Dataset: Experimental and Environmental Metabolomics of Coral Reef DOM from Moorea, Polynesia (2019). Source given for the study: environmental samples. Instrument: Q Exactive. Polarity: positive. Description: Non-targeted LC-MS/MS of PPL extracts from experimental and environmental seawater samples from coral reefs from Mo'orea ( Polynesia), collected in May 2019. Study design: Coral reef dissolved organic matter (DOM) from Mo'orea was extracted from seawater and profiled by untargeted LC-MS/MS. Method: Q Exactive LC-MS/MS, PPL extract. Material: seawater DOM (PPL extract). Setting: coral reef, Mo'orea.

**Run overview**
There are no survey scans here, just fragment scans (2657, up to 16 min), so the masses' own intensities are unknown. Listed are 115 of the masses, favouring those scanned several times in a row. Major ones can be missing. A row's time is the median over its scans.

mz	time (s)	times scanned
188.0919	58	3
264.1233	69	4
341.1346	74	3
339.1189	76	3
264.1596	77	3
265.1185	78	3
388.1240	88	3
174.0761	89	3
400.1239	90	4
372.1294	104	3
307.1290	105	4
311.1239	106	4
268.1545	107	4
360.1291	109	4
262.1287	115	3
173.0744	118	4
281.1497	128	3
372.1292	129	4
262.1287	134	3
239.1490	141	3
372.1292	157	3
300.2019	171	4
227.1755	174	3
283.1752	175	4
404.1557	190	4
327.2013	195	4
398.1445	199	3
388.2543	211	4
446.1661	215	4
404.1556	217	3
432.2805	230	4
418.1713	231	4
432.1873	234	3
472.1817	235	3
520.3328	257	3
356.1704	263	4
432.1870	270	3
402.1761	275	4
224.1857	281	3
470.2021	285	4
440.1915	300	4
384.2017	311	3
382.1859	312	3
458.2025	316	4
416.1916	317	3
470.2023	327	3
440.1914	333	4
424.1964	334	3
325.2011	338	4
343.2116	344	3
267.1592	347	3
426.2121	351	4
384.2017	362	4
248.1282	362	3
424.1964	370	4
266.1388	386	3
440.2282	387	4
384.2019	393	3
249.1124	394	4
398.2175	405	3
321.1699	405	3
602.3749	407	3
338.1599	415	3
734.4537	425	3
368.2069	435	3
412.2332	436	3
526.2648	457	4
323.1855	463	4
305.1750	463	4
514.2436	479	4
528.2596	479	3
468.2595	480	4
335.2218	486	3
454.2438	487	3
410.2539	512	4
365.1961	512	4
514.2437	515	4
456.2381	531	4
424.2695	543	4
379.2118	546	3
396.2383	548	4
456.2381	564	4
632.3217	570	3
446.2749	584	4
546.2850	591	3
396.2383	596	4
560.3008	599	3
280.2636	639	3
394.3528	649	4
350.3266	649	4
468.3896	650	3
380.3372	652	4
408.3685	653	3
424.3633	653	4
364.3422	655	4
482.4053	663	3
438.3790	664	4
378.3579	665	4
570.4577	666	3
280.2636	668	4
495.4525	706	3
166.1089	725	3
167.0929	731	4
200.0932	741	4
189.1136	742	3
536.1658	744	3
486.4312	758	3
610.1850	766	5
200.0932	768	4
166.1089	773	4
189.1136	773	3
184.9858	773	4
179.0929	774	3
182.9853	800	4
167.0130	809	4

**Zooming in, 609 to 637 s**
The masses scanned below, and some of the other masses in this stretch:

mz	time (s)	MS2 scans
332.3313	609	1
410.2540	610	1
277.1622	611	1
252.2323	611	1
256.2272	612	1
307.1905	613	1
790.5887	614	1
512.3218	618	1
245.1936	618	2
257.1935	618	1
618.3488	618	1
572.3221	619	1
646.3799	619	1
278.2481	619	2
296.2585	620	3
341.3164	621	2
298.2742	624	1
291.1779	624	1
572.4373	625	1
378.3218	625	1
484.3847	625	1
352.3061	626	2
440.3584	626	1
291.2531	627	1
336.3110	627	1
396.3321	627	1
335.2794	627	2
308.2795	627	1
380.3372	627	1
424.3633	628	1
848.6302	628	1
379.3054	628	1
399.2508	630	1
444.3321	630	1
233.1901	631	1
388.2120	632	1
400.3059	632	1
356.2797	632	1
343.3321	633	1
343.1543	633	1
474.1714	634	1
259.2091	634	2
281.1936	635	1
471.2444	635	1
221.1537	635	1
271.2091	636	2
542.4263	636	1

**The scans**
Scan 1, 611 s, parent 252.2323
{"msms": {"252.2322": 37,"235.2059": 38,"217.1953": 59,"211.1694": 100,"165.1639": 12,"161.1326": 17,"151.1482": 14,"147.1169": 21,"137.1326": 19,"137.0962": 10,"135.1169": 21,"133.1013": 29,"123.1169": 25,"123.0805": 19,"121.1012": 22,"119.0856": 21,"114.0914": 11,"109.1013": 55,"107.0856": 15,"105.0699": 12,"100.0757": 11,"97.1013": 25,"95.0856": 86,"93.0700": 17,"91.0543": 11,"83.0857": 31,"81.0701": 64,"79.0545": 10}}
The ion is C16H30NO+. Confidence 1.00.
Peaks: m/z 79.0545 C6H7+; m/z 81.0701 C6H9+; m/z 83.0857 C6H11+; m/z 91.0543 C7H7+; m/z 93.0700 C7H9+; m/z 95.0856 C7H11+; m/z 97.1013 C7H13+; m/z 100.0757 C5H10NO+; m/z 105.0699 C8H9+; m/z 107.0856 C8H11+; m/z 109.1013 C8H13+; m/z 114.0914 C6H12NO+; m/z 119.0856 C9H11+; m/z 121.1012 C9H13+; m/z 123.0805 C8H11O+; m/z 123.1169 C9H15+; m/z 133.1013 C10H13+; m/z 135.1169 C10H15+; m/z 137.0962 C9H13O+; m/z 137.1326 C10H17+; m/z 151.1482 C11H19+; m/z 165.1639 C12H21+ loss of C4H9NO; m/z 217.1953 C16H25+ loss of H2O + NH3; m/z 235.2059 C16H27O+ loss of NH3; m/z 252.2322 C16H30NO+ precursor

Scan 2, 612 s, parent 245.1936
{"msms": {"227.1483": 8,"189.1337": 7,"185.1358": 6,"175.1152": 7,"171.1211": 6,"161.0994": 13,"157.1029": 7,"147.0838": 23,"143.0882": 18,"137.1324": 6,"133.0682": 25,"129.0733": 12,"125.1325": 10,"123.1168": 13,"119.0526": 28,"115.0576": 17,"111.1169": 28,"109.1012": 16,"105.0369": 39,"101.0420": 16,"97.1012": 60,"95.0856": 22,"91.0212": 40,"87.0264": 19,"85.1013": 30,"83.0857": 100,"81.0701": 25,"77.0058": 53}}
Formula candidates: C14H29OS+, score 0.67. The first would be C14H28OS as [M+H]+. Under C14H29OS+: fragments: 185.1358 C11H21S+, 175.1152 C9H19OS+, 171.1211 C10H19S+, 161.0994 C8H17OS+, 147.0838 C7H15OS+, 143.0882 C8H15S+, 137.1324 C10H17+, 133.0682 C6H13OS+, 129.0733 C7H13S+, 125.1325 C9H17+, 123.1168 C9H15+, 119.0526 C5H11OS+, 115.0576 C6H11S+, 111.1169 C8H15+, 109.1012 C8H13+, 105.0369 C4H9OS+, 101.0420 C5H9S+, 97.1012 C7H13+, 95.0856 C7H11+, 91.0212 C3H7OS+, 87.0264 C4H7S+, 85.1013 C6H13+, 83.0857 C6H11+, 81.0701 C6H9+, 77.0058 C2H5OS+. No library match. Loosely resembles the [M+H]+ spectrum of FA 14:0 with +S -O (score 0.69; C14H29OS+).

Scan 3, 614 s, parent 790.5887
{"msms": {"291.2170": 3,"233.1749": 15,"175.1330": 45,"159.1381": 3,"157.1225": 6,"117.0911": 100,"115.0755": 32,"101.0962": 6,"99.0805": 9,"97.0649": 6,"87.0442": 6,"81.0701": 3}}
Likely CC(O)COC(C)COC(C)COC(C)COC(C)COC(C)COC(C)COC(C)COC(C)COC(C)COC(C)COC(C)COC(C)CO (C39H80O14, [M+NH4]+). Confidence 0.76.
Peaks: m/z 87.0442 C4H7O2+; m/z 97.0649 C6H9O+; m/z 99.0805 C6H11O+; m/z 101.0962 C6H13O+; m/z 115.0755 C6H11O2+; m/z 117.0911 C6H13O2+; m/z 157.1225 C9H17O2+; m/z 175.1330 C9H19O3+; m/z 233.1749 C12H25O4+
Candidates for C39H80O14 [M+NH4]+, with the chance of each: CC(O)COC(C)COC(C)COC(C)COC(C)COC(C)COC(C)COC(C)COC(C)COC(C)COC(C)COC(C)COC(C)CO (0.76); something else (0.24)

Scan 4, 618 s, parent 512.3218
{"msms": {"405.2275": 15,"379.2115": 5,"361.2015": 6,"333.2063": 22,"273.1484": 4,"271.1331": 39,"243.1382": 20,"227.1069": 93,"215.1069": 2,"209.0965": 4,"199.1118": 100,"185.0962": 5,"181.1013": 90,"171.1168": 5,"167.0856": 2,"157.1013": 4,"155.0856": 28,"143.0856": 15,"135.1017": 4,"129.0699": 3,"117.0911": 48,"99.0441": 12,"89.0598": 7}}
Tentative composition C27H46NO8+. Confidence 0.56.
Peaks: m/z 99.0441 C5H7O2+; m/z 117.0911 C6H13O2+; m/z 135.1017 C6H15O3+; m/z 143.0856 C11H11+; m/z 155.0856 C12H11+; m/z 171.1168 C13H15+; m/z 181.1013 C14H13+; m/z 185.0962 C13H13O+; m/z 199.1118 C14H15O+; m/z 227.1069 C15H15O2+; m/z 243.1382 C16H19O2+; m/z 271.1331 C17H19O3+; m/z 273.1484 C17H21O3+; m/z 333.2063 C20H29O4+; m/z 379.2115 C21H31O6+

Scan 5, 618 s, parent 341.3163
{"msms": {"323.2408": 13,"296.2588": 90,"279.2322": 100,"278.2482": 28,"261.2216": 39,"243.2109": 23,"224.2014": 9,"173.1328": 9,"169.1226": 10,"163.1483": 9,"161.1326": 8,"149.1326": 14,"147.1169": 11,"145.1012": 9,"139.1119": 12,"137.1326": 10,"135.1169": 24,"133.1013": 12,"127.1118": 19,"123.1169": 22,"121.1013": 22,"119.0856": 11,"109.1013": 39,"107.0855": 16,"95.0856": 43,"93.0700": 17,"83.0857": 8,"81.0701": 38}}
Tentative composition C20H41N2O2+. Another ion of the same compound would help confirm this. Confidence 0.86.
Peaks: m/z 81.0701 C6H9+; m/z 83.0857 C6H11+; m/z 93.0700 C7H9+; m/z 95.0856 C7H11+; m/z 107.0855 C8H11+; m/z 109.1013 C8H13+; m/z 119.0856 C9H11+; m/z 121.1013 C9H13+; m/z 123.1169 C9H15+; m/z 127.1118 C8H15O+; m/z 133.1013 C10H13+; m/z 135.1169 C10H15+; m/z 137.1326 C10H17+; m/z 139.1119 C9H15O+; m/z 145.1012 C11H13+; m/z 147.1169 C11H15+; m/z 149.1326 C11H17+; m/z 161.1326 C12H17+; m/z 163.1483 C12H19+; m/z 169.1226 C10H17O2+; m/z 173.1328 C13H17+; m/z 224.2014 C14H26NO+; m/z 278.2482 C18H32NO+; m/z 296.2588 C18H34NO2+ loss of C2H7N

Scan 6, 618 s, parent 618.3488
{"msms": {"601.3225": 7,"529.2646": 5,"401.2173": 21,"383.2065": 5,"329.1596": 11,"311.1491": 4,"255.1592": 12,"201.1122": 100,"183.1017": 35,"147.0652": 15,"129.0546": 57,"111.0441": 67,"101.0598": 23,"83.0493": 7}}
Likely (AA-BD)3 cyclic, O=C1CCCCC(=O)OCCCCOC(=O)CCCCC(=O)OCCCCOC(=O)CCCCC(=O)OCCCCO1 (C30H48O12, [M+NH4]+). Confidence 0.82.
Peaks: m/z 83.0493 C5H7O+; m/z 101.0598 C5H9O2+; m/z 111.0441 C6H7O2+; m/z 129.0546 C6H9O3+; m/z 147.0652 C6H11O4+; m/z 183.1017 C10H15O3+; m/z 201.1122 C10H17O4+; m/z 255.1592 C14H23O4+; m/z 329.1596 C16H25O7+; m/z 383.2065 C20H31O7+; m/z 401.2173 C20H33O8+; m/z 529.2646 C26H41O11+ loss of C4H11NO; m/z 601.3225 C30H49O12+ loss of NH3
Candidates for C30H48O12 [M+NH4]+, with the chance of each: (AA-BD)3 cyclic, O=C1CCCCC(=O)OCCCCOC(=O)CCCCC(=O)OCCCCOC(=O)CCCCC(=O)OCCCCO1 (0.82); something else (0.18)

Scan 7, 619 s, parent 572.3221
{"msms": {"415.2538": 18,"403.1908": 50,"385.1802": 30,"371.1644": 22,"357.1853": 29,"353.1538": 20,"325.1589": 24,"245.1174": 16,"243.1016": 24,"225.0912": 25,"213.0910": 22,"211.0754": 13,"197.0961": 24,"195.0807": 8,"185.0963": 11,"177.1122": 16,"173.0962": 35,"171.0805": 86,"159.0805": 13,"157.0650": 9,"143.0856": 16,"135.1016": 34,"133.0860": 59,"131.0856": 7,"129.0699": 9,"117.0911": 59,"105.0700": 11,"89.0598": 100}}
Tentative composition C32H46NO8+. Confidence 0.75.
Peaks: m/z 105.0700 C8H9+; m/z 117.0911 C6H13O2+; m/z 129.0699 C10H9+; m/z 131.0856 C10H11+; m/z 135.1016 C6H15O3+; m/z 143.0856 C11H11+; m/z 157.0650 C11H9O+; m/z 159.0805 C11H11O+; m/z 171.0805 C12H11O+; m/z 173.0962 C12H13O+; m/z 185.0963 C13H13O+; m/z 195.0807 C14H11O+; m/z 197.0961 C14H13O+; m/z 211.0754 C14H11O2+; m/z 213.0910 C14H13O2+; m/z 225.0912 C15H13O2+; m/z 243.1016 C15H15O3+; m/z 245.1174 C15H17O3+

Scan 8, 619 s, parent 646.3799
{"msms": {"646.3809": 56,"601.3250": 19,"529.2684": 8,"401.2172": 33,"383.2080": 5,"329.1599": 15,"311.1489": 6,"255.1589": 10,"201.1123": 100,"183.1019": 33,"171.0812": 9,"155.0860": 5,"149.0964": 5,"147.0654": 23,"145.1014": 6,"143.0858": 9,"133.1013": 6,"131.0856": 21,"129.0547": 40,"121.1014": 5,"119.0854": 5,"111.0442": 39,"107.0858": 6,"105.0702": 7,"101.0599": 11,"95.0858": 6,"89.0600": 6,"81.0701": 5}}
Likely formula C32H52O12 ([M+NH4]+, ion C32H56NO12+). Confidence 0.83.
Peaks: m/z 81.0701 C6H9+; m/z 89.0600 C4H9O2+; m/z 95.0858 C7H11+; m/z 101.0599 C5H9O2+; m/z 105.0702 C8H9+; m/z 107.0858 C8H11+; m/z 111.0442 C6H7O2+; m/z 119.0854 C9H11+; m/z 121.1014 C9H13+; m/z 129.0547 C6H9O3+; m/z 131.0856 C10H11+; m/z 133.1013 C10H13+; m/z 143.0858 C11H11+; m/z 145.1014 C11H13+; m/z 147.0654 C6H11O4+; m/z 149.0964 C10H13O+; m/z 155.0860 C12H11+; m/z 171.0812 C12H11O+; m/z 183.1019 C10H15O3+; m/z 201.1123 C10H17O4+; m/z 255.1589 C14H23O4+; m/z 311.1489 C16H23O6+; m/z 329.1599 C16H25O7+; m/z 401.2172 C20H33O8+; m/z 646.3809 C32H56NO12+ precursor

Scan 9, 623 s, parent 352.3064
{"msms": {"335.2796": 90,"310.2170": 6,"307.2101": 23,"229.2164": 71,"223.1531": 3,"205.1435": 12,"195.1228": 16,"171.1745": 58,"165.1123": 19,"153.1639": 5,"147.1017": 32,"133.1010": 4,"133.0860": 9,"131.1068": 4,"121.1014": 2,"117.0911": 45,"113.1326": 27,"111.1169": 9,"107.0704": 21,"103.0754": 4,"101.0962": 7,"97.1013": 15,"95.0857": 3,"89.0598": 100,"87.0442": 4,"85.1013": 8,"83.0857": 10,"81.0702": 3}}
Losses from the precursor: NH3 to 335.2796. By mass alone: 165.1123 C7H17O4+, 147.1017 C7H15O3+, 133.0860 C6H13O3+, 117.0911 C6H13O2+, 113.1326 C8H17+, 111.1169 C8H15+, 107.0704 C4H11O3+, 101.0962 C6H13O+, 97.1013 C7H13+, 89.0598 C4H9O2+, 85.1013 C6H13+, 83.0857 C6H11+. Possible markers: 89.0598 (polyethylene glycol unit). No formula scored well. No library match.

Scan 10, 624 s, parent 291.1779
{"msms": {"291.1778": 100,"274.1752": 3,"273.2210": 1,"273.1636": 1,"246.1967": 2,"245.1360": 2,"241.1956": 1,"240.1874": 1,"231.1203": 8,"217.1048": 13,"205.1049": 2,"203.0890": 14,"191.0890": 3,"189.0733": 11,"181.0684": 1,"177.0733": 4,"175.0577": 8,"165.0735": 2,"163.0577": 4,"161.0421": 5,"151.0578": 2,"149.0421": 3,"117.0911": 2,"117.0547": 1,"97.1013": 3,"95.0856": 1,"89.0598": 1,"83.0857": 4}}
Tentative composition C18H27OS+. Confidence 0.90.
Peaks: m/z 83.0857 C6H11+; m/z 95.0856 C7H11+; m/z 97.1013 C7H13+; m/z 149.0421 C9H9S+; m/z 151.0578 C9H11S+; m/z 161.0421 C10H9S+; m/z 163.0577 C10H11S+; m/z 165.0735 C10H13S+; m/z 175.0577 C11H11S+; m/z 177.0733 C11H13S+; m/z 181.0684 C10H13OS+; m/z 189.0733 C12H13S+; m/z 191.0890 C12H15S+; m/z 203.0890 C13H15S+ loss of C5H12O; m/z 205.1049 C13H17S+ loss of C5H10O; m/z 217.1048 C14H17S+ loss of C4H10O; m/z 231.1203 C15H19S+ loss of C3H8O; m/z 241.1956 C18H25+ loss of H2OS; m/z 245.1360 C16H21S+ loss of C2H6O; m/z 274.1752 C18H26S+•; m/z 291.1778 C18H27OS+ precursor

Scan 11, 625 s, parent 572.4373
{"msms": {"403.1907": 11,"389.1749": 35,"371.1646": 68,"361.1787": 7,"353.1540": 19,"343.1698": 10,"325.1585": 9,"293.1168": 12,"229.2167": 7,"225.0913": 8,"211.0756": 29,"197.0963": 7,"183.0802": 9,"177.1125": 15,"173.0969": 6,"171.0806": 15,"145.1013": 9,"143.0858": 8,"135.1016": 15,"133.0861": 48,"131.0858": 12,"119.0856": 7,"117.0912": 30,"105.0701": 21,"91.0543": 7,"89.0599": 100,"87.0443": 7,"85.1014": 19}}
[M+NH4]+ of C28H58O10; a weak lead is CCCCCCCCCCOCCOCCOCCOCCOCCOCCOCCOCCOCCO or something close to it. Confidence 0.50.
Peaks: m/z 85.1014 C6H13+; m/z 87.0443 C4H7O2+; m/z 89.0599 C4H9O2+; m/z 91.0543 C7H7+; m/z 105.0701 C8H9+; m/z 117.0912 C6H13O2+; m/z 119.0856 C9H11+; m/z 131.0858 C10H11+; m/z 133.0861 C6H13O3+; m/z 135.1016 C6H15O3+; m/z 143.0858 C11H11+; m/z 145.1013 C11H13+; m/z 171.0806 C12H11O+; m/z 173.0969 C12H13O+; m/z 177.1125 C8H17O4+; m/z 183.0802 C13H11O+; m/z 197.0963 C14H13O+; m/z 229.2167 C14H29O2+
Candidates for C28H58O10 [M+NH4]+, with the chance of each: CCCCCCCCCCOCCOCCOCCOCCOCCOCCOCCOCCOCCO (0.16); something else (0.84)

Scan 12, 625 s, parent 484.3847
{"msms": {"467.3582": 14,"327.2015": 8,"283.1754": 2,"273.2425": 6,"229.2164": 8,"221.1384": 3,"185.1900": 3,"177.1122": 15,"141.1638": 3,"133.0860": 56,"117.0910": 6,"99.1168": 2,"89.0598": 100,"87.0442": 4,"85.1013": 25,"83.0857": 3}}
[M+NH4]+ of C24H50O8; a weak lead is CCCCCCCCCCOCCOCCOCCOCCOCCOCCOCCO or something close to it. Confidence 0.66.
Peaks: m/z 85.1013 C6H13+; m/z 89.0598 C4H9O2+; m/z 117.0910 C6H13O2+; m/z 133.0860 C6H13O3+; m/z 177.1122 C8H17O4+; m/z 229.2164 C14H29O2+; m/z 327.2015 C14H31O8+; m/z 467.3582 C24H51O8+ loss of NH3

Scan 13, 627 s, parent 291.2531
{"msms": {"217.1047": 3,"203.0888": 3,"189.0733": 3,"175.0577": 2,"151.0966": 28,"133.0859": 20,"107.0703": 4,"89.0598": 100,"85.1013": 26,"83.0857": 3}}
[M+H]+ of C16H34O4; a weak lead is 2-[2-(2-decoxyethoxy)ethoxy]ethanol, CCCCCCCCCCOCCOCCOCCO or something close to it. Confidence 0.55. Class: Organooxygen compounds.
Peaks: m/z 85.1013 C6H13+; m/z 107.0703 C4H11O3+; m/z 151.0966 C6H15O4+

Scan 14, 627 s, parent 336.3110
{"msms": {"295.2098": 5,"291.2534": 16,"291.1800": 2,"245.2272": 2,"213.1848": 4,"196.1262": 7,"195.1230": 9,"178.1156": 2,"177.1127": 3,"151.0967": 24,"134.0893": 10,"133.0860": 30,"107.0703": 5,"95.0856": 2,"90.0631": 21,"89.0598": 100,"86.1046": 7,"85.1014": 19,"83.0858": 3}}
[M+NH4]+ of C18H38O4; probably Triethylene Glycol Monododecyl Ether, CCCCCCCCCCCCOCCOCCOCCO or a near isomer. Confidence 0.78.
Peaks: m/z 85.1014 C6H13+; m/z 107.0703 C4H11O3+; m/z 151.0967 C6H15O4+; m/z 291.2534 C16H35O4+ loss of C2H7N
Candidates for C18H38O4 [M+NH4]+, with the chance of each: Triethylene Glycol Monododecyl Ether, CCCCCCCCCCCCOCCOCCOCCO (0.31); something else (0.69)

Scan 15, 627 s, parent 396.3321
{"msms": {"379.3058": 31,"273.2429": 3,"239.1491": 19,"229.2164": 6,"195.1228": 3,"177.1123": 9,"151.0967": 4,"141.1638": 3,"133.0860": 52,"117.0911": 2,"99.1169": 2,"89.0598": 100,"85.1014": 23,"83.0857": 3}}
[M+NH4]+ of C20H42O6; a weak lead is 2-[2-[2-[2-(2-decoxyethoxy)ethoxy]ethoxy]ethoxy]ethanol, CCCCCCCCCCOCCOCCOCCOCCOCCO or something close to it. Confidence 0.51.
Peaks: m/z 85.1014 C6H13+; m/z 89.0598 C4H9O2+; m/z 133.0860 C6H13O3+; m/z 177.1123 C8H17O4+; m/z 239.1491 C10H23O6+; m/z 379.3058 C20H43O6+ loss of NH3

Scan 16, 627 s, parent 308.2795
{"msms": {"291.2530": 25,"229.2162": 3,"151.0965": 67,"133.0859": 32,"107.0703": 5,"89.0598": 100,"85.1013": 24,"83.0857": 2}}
Comes out with scan 13, and the two masses fit one molecule, C16H34O4, as [M+H]+ there and [M+NH4]+ here. [M+NH4]+ of C16H34O4; a weak lead is 2-[2-(2-decoxyethoxy)ethoxy]ethanol, CCCCCCCCCCOCCOCCOCCO or something close to it. Confidence 0.56.
Peaks: m/z 85.1013 C6H13+; m/z 107.0703 C4H11O3+; m/z 151.0965 C6H15O4+; m/z 291.2530 C16H35O4+ loss of NH3

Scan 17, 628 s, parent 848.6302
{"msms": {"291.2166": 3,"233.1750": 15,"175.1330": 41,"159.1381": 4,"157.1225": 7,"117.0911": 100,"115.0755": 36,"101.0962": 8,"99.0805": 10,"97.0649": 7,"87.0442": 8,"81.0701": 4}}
Likely CC(O)COC(C)COC(C)COC(C)COC(C)COC(C)COC(C)COC(C)COC(C)COC(C)COC(C)COC(C)COC(C)COC(C)CO (C42H86O15, [M+NH4]+). Confidence 0.78. Class: Organooxygen compounds.
Peaks: m/z 87.0442 C4H7O2+; m/z 97.0649 C6H9O+; m/z 99.0805 C6H11O+; m/z 101.0962 C6H13O+; m/z 115.0755 C6H11O2+; m/z 117.0911 C6H13O2+; m/z 157.1225 C9H17O2+; m/z 159.1381 C9H19O2+; m/z 175.1330 C9H19O3+; m/z 233.1750 C12H25O4+
Candidates for C42H86O15 [M+NH4]+, with the chance of each: CC(O)COC(C)COC(C)COC(C)COC(C)COC(C)COC(C)COC(C)COC(C)COC(C)COC(C)COC(C)COC(C)COC(C)CO (0.78); something else (0.22)

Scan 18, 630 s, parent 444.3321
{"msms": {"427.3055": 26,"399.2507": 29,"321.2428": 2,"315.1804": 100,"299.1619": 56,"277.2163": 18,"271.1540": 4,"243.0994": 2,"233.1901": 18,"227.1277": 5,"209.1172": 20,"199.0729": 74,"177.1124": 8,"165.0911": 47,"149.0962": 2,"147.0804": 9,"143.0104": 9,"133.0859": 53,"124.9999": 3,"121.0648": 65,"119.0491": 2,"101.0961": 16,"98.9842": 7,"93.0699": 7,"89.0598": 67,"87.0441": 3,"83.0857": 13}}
[M+NH4]+ of C24H42O6; a weak lead is CC(C)(C)CC(C)(C)c1ccc(OCCOCCOCCOCCOCCO)cc1 or something close to it. Confidence 0.52.
Peaks: m/z 83.0857 C6H11+; m/z 93.0699 C7H9+; m/z 101.0961 C6H13O+; m/z 121.0648 C8H9O+; m/z 147.0804 C10H11O+; m/z 165.0911 C10H13O2+; m/z 209.1172 C12H17O3+; m/z 227.1277 C12H19O4+; m/z 233.1901 C16H25O+; m/z 315.1804 C16H27O6+; m/z 427.3055 C24H43O6+ loss of NH3
Candidates for C24H42O6 [M+NH4]+, with the chance of each: CC(C)(C)CC(C)(C)c1ccc(OCCOCCOCCOCCOCCO)cc1 (0.35); something else (0.65)

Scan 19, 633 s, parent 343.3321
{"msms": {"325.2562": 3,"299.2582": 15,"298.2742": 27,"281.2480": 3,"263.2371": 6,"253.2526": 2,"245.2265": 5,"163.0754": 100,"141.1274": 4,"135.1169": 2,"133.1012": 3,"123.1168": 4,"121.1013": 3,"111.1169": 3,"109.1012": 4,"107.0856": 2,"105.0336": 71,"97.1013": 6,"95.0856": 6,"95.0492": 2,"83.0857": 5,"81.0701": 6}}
Losses from the precursor: C2H7N to 298.2742. By mass alone: 97.1013 C7H13+, 95.0856 C7H11+, 81.0701 C6H9+. Formula candidates: C20H43N2O2+, score 0.43. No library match.

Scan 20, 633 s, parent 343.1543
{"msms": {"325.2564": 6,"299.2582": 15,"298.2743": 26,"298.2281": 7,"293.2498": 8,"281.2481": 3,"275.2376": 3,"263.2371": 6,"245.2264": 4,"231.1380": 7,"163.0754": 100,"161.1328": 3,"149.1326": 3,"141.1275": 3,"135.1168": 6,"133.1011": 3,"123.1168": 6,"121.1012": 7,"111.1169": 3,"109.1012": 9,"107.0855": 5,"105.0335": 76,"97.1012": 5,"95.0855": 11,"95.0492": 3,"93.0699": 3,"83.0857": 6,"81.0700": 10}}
[M+H]+ of C20H22O5; probably Di(propylene glycol) dibenzoate, CC(COCC(C)OC(=O)c1ccccc1)OC(=O)c1ccccc1 or a near isomer. Confidence 0.73. Class: Benzene and substituted derivatives. This scan alone may not settle the call.
Peaks: m/z 81.0700 C6H9+; m/z 83.0857 C6H11+; m/z 95.0855 C7H11+; m/z 97.1012 C7H13+; m/z 105.0335 C7H5O+; m/z 107.0855 C8H11+; m/z 109.1012 C8H13+; m/z 121.1012 C9H13+; m/z 123.1168 C9H15+; m/z 135.1168 C10H15+; m/z 163.0754 C10H11O2+; m/z 231.1380 C15H19O2+
Candidates for C20H22O5 [M+H]+, with the chance of each: Di(propylene glycol) dibenzoate, CC(COCC(C)OC(=O)c1ccccc1)OC(=O)c1ccccc1 (0.13); 2-(2-benzoyloxypropoxy)propyl benzoate, CC(COC(=O)c1ccccc1)OCC(C)OC(=O)c1ccccc1 (0.03); 1-(1-benzoyloxypropoxy)propyl benzoate, CCC(OC(=O)c1ccccc1)OC(CC)OC(=O)c1ccccc1 (0.03); something else (0.81)

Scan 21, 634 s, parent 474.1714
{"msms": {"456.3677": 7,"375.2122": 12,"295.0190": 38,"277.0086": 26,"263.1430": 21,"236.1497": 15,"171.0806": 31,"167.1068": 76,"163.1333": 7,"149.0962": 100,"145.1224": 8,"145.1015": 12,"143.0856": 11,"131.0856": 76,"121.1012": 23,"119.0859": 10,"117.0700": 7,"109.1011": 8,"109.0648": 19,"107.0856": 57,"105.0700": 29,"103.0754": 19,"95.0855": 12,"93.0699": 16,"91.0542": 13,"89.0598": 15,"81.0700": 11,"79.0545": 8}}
By mass alone: 167.1068 C10H15O2+, 163.1333 C8H19O3+, 149.0962 C10H13O+, 145.1224 C8H17O2+, 145.1015 C11H13+, 143.0856 C11H11+, 131.0856 C10H11+, 121.1012 C9H13+, 119.0859 C9H11+, 117.0700 C9H9+, 109.1011 C8H13+, 109.0648 C7H9O+, 107.0856 C8H11+, 105.0700 C8H9+, 103.0754 C5H11O2+, 95.0855 C7H11+, 93.0699 C7H9+, 91.0542 C7H7+, 89.0598 C4H9O2+, 81.0700 C6H9+, 79.0545 C6H7+. No formula scored well. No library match.

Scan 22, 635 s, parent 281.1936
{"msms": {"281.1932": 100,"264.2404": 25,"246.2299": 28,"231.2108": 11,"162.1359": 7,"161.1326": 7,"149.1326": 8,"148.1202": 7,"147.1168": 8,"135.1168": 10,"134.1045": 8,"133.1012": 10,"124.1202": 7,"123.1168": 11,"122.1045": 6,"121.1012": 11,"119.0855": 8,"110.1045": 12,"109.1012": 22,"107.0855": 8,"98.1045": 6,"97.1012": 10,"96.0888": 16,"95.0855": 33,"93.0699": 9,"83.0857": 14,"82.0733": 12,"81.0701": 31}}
By mass alone: 161.1326 C12H17+, 149.1326 C11H17+, 147.1168 C11H15+, 135.1168 C10H15+, 133.1012 C10H13+, 123.1168 C9H15+, 121.1012 C9H13+, 119.0855 C9H11+, 109.1012 C8H13+, 107.0855 C8H11+, 97.1012 C7H13+, 95.0855 C7H11+, 93.0699 C7H9+, 83.0857 C6H11+, 81.0701 C6H9+. No formula scored well. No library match.

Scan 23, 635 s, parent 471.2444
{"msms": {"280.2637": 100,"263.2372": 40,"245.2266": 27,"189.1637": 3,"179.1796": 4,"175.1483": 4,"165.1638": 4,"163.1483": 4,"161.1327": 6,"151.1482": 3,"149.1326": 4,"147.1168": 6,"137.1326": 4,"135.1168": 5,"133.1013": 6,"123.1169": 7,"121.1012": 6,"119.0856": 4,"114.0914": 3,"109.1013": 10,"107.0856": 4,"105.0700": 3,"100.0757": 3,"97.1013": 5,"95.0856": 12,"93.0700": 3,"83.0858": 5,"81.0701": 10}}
By mass alone: 161.1327 C12H17+, 147.1168 C11H15+, 133.1013 C10H13+, 123.1169 C9H15+, 121.1012 C9H13+, 109.1013 C8H13+, 97.1013 C7H13+, 95.0856 C7H11+, 83.0858 C6H11+, 81.0701 C6H9+. No formula scored well. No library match.

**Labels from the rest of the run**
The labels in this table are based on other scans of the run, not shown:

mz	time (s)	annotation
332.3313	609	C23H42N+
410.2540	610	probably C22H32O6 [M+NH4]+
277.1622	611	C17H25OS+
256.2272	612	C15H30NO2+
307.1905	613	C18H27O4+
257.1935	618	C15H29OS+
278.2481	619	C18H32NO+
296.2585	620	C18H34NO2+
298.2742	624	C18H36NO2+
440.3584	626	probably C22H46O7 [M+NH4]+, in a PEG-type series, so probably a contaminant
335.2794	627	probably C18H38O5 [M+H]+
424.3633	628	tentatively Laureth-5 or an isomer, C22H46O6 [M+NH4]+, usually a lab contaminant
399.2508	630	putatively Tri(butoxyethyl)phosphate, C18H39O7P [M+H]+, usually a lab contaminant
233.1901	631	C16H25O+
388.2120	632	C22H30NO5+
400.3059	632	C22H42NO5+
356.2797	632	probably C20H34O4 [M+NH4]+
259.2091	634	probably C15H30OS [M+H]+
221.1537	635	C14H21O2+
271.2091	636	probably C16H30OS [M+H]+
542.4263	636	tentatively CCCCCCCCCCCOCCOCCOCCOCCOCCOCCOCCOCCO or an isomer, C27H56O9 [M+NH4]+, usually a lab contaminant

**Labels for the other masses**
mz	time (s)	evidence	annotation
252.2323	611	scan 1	C16H30NO+
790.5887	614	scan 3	likely CC(O)COC(C)COC(C)COC(C)COC(C)COC(C)COC(C)COC(C)COC(C)COC(C)COC(C)COC(C)COC(C)CO, C39H80O14 [M+NH4]+, usually a lab contaminant
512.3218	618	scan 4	tentatively C27H46NO8+
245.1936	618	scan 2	unknown
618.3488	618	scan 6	likely (AA-BD)3 cyclic, C30H48O12 [M+NH4]+, usually a lab contaminant
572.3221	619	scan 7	tentatively C32H46NO8+
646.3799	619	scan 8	probably C32H52O12 [M+NH4]+
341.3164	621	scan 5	tentatively C20H41N2O2+
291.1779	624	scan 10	tentatively C18H27OS+
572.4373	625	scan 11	tentatively CCCCCCCCCCOCCOCCOCCOCCOCCOCCOCCOCCOCCO or an isomer, C28H58O10 [M+NH4]+, usually a lab contaminant
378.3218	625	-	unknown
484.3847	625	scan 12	tentatively CCCCCCCCCCOCCOCCOCCOCCOCCOCCOCCO or an isomer, C24H50O8 [M+NH4]+, usually a lab contaminant
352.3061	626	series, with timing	probably [M+NH4]+ of the molecule that gives 335.2794 (C18H38O5)
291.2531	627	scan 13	tentatively 2-[2-(2-decoxyethoxy)ethoxy]ethanol or an isomer, C16H34O4 [M+H]+, usually a lab contaminant
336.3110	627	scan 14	likely Triethylene Glycol Monododecyl Ether or an isomer, C18H38O4 [M+NH4]+, usually a lab contaminant
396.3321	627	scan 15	tentatively 2-[2-[2-[2-(2-decoxyethoxy)ethoxy]ethoxy]ethoxy]ethanol or an isomer, C20H42O6 [M+NH4]+, usually a lab contaminant
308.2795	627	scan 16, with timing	probably [M+NH4]+ of the molecule that gives 291.2531 (tentatively 2-[2-(2-decoxyethoxy)ethoxy]ethanol or an isomer), usually a lab contaminant
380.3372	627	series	likely a PEG-type polymer or detergent, one of a series with steps of C2H4O
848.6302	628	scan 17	likely CC(O)COC(C)COC(C)COC(C)COC(C)COC(C)COC(C)COC(C)COC(C)COC(C)COC(C)COC(C)COC(C)COC(C)CO, C42H86O15 [M+NH4]+, usually a lab contaminant
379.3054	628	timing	probably [M+H]+ of the molecule that gives 396.3321 (C20H42O6), usually a lab contaminant
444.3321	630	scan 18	tentatively CC(C)(C)CC(C)(C)c1ccc(OCCOCCOCCOCCOCCO)cc1 or an isomer, C24H42O6 [M+NH4]+, usually a lab contaminant
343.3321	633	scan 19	unknown
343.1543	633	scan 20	likely Di(propylene glycol) dibenzoate or an isomer, C20H22O5 [M+H]+, usually a lab contaminant
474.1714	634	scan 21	unknown
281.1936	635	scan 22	unknown
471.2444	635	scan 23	unknown

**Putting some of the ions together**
- At 627 s, 2 masses probably come from one molecule, tentatively 2-[2-(2-decoxyethoxy)ethoxy]ethanol or an isomer (C16H34O4), usually a lab contaminant: 291.2531 [M+H]+ and 308.2795 [M+NH4]+.
- At 627 s, 2 masses probably come from one molecule, tentatively 2-[2-[2-[2-(2-decoxyethoxy)ethoxy]ethoxy]ethoxy]ethanol or an isomer (C20H42O6), usually a lab contaminant: 396.3321 [M+NH4]+ and 379.3054 [M+H]+.
- At 627 s, 2 masses probably come from one molecule, C18H38O5: 335.2794 [M+H]+ and 352.3061 [M+NH4]+.